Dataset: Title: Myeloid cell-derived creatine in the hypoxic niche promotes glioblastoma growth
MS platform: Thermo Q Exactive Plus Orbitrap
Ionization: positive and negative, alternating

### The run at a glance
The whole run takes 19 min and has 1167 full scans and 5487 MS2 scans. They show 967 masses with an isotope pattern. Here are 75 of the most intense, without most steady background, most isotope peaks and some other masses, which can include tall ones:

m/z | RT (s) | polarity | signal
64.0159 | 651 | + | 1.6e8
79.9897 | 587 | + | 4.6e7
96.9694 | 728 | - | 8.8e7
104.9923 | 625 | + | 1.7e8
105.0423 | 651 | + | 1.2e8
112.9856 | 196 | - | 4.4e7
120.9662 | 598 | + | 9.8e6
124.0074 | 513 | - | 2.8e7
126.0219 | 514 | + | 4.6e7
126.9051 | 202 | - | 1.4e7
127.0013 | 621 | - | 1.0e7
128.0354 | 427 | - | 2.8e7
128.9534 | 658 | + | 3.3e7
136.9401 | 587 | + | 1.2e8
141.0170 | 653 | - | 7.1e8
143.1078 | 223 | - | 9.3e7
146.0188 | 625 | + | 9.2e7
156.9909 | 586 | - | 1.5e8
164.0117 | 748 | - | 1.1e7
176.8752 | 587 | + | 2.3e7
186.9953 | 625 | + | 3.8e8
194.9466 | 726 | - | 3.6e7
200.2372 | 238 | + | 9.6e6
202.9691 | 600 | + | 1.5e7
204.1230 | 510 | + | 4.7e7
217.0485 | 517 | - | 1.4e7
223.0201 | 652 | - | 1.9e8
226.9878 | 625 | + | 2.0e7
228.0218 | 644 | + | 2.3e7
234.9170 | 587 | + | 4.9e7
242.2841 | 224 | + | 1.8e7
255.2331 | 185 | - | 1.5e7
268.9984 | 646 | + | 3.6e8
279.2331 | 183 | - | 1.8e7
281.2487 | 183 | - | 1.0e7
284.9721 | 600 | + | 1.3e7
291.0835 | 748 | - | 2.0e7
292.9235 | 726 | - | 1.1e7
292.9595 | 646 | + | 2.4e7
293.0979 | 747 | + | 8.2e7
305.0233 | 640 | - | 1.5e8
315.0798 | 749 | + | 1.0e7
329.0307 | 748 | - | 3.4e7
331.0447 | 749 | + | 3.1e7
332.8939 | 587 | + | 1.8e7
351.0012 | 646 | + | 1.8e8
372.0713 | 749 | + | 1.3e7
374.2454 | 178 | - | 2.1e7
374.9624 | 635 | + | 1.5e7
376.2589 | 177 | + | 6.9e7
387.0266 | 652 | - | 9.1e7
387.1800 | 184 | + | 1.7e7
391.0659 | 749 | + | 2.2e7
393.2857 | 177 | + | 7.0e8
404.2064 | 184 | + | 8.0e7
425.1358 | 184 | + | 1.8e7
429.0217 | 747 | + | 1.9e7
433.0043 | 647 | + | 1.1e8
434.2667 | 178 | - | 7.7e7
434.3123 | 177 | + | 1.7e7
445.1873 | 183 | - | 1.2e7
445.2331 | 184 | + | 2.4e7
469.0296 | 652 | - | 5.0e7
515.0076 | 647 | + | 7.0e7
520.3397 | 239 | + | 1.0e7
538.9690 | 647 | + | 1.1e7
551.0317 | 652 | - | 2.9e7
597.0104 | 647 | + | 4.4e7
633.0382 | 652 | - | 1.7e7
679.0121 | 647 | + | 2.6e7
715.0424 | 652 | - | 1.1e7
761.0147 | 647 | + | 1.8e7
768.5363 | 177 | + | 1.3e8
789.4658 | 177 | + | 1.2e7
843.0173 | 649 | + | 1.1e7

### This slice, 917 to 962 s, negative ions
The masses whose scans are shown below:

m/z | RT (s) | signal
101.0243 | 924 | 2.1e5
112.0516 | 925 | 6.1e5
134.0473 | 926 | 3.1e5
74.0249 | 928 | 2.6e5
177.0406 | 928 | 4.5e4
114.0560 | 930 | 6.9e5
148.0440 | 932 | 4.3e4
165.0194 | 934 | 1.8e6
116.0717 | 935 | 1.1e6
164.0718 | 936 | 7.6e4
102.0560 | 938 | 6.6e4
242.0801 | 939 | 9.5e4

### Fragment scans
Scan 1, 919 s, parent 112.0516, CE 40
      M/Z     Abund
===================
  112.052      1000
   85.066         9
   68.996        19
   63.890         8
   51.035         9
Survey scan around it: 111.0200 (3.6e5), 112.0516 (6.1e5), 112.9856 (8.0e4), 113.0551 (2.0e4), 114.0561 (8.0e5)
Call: Ion formula probably C4H6N3O-.

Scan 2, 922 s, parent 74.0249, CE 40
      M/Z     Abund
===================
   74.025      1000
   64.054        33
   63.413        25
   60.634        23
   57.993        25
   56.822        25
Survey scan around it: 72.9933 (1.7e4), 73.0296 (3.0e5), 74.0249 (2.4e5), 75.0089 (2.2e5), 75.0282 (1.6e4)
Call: Composition C2H4NO2-; not identified further. May be an in-source fragment.

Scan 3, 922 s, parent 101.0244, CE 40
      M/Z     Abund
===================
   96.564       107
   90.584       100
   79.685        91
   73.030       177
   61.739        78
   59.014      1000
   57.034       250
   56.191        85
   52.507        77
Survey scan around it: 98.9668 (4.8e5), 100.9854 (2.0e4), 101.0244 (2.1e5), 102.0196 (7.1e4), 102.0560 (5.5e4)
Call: Precursor loses CO to 73.030, C2H2O to 59.014, CO2 to 57.034. Composition C4H5O3-; not identified further.

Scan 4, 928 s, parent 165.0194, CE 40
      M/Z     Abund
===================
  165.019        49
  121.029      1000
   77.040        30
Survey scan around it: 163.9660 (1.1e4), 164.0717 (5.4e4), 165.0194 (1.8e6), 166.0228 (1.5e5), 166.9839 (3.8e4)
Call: Precursor loses CO2 to 121.029. [M-H]- of C8H6O4; best candidate, uncertain: Terephthalic acid, O=C(O)c1ccc(C(=O)O)cc1.
Ranked candidates for C8H6O4 [M-H]-:
- Terephthalic acid, O=C(O)c1ccc(C(=O)O)cc1, p=56%
- something else, p=44%

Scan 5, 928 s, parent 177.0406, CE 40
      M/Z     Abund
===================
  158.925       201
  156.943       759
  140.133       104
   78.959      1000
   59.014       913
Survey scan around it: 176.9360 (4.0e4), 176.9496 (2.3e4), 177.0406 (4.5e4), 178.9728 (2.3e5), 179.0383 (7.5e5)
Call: Ion formula probably C6H9O6-. Some main peaks are unassigned, so the spectrum may be mixed. The spectrum may be mixed.

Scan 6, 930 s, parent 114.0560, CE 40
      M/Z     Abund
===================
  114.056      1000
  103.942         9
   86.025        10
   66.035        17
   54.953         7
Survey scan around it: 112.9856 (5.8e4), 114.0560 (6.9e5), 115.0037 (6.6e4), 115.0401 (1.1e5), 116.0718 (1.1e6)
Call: Precursor loses C2H4 to 86.025. Likely formula C5H9NO2 ([M-H]-, ion C5H8NO2-).
Ranked candidates for C5H9NO2 [M-H]-:
- N-Allylglycine, C=CCNCC(=O)O, p=6%
- Pleurocybellaziridin, CC1(C)NC1C(=O)O, p=3%
- 2-methylazetidine-1-carboxylic acid, CC1CCN1C(=O)O, p=3%
- something else, p=88%

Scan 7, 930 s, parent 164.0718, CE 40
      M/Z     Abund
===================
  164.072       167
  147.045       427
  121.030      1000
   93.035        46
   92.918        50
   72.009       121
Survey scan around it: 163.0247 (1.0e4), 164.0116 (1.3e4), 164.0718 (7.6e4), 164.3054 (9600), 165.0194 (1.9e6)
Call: Precursor loses NH3 to 147.045. [M-H]- of C9H11NO2; best candidate, uncertain: Phenylalanine, NC(Cc1ccccc1)C(=O)O.
Ranked candidates for C9H11NO2 [M-H]-:
- Phenylalanine, NC(Cc1ccccc1)C(=O)O, p=54%
- something else, p=46%

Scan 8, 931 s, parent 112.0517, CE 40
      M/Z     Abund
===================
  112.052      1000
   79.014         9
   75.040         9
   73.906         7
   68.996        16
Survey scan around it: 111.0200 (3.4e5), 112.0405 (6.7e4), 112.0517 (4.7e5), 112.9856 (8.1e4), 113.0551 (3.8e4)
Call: Ion formula probably C4H6N3O-.

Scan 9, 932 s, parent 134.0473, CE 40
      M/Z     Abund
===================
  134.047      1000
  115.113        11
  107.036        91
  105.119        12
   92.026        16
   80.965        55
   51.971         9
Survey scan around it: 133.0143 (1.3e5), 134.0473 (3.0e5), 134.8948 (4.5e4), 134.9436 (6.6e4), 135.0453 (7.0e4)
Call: Precursor loses HCN to 107.036. Composition C5H4N5-; not identified further. This scan alone may not settle the call.

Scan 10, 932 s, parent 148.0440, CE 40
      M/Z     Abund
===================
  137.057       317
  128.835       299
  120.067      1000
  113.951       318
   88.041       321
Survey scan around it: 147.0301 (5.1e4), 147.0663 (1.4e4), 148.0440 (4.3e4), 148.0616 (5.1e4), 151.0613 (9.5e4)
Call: Composition C5H10NO2S-; not identified further. This scan alone may not settle the call. Some main peaks are unassigned, so the spectrum may be mixed. The spectrum may be mixed.

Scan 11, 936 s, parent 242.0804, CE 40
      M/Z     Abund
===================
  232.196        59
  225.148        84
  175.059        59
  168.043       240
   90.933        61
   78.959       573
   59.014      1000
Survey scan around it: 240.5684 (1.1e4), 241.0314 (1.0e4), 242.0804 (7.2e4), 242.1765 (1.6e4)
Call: Composition C7H17NO6P-; not identified further.

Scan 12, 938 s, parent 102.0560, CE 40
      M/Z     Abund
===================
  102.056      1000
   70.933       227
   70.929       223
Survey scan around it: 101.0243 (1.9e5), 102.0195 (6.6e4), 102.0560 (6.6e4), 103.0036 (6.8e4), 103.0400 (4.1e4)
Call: Composition C4H8NO2-; not identified further. This scan alone may not settle the call. The spectrum may be mixed.

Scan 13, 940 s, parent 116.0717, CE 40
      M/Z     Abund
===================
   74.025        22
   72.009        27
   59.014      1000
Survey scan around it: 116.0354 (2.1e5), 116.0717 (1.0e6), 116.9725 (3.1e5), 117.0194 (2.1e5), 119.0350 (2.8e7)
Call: Composition C5H10NO2-; not identified further.

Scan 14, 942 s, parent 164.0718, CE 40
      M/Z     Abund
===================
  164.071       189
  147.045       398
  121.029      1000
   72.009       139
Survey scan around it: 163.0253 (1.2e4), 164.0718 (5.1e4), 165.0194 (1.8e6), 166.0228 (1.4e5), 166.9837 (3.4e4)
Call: Precursor loses NH3 to 147.045. [M-H]- of C9H11NO2; best candidate, uncertain: Phenylalanine, NC(Cc1ccccc1)C(=O)O.
Ranked candidates for C9H11NO2 [M-H]-:
- Phenylalanine, NC(Cc1ccccc1)C(=O)O, p=54%
- something else, p=46%

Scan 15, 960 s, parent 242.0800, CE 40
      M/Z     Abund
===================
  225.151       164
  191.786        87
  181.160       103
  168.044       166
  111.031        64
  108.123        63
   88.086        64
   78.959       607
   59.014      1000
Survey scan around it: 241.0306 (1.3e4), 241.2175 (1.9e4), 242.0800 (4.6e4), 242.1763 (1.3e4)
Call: Composition C7H17NO6P-; not identified further.

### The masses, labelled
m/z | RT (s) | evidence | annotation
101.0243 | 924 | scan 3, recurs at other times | C4H5O3- (perhaps background, or a peak's tail)
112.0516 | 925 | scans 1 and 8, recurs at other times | tentatively C4H6N3O- (perhaps background, or a peak's tail)
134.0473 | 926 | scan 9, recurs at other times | probably C5H4N5- (perhaps background, or a peak's tail)
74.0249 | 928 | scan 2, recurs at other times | probably C2H4NO2- (perhaps background, or a peak's tail)
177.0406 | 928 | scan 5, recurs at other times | tentatively C6H9O6- (the spectrum may be mixed) (perhaps background, or a peak's tail)
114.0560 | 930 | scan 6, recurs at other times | probably C5H9NO2 [M-H]- (perhaps background, or a peak's tail)
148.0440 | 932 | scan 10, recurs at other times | probably C5H10NO2S- (the spectrum may be mixed) (perhaps background, or a peak's tail)
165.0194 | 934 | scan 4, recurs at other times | tentatively Terephthalic acid, C8H6O4 [M-H]-, usually a lab contaminant (perhaps background, or a peak's tail)
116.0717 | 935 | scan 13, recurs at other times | C5H10NO2- (perhaps background, or a peak's tail)
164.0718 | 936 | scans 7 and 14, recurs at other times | tentatively Phenylalanine, C9H11NO2 [M-H]- (perhaps background, or a peak's tail)
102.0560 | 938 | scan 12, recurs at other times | probably C4H8NO2- (the spectrum may be mixed) (perhaps background, or a peak's tail)
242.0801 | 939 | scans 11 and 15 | C7H17NO6P-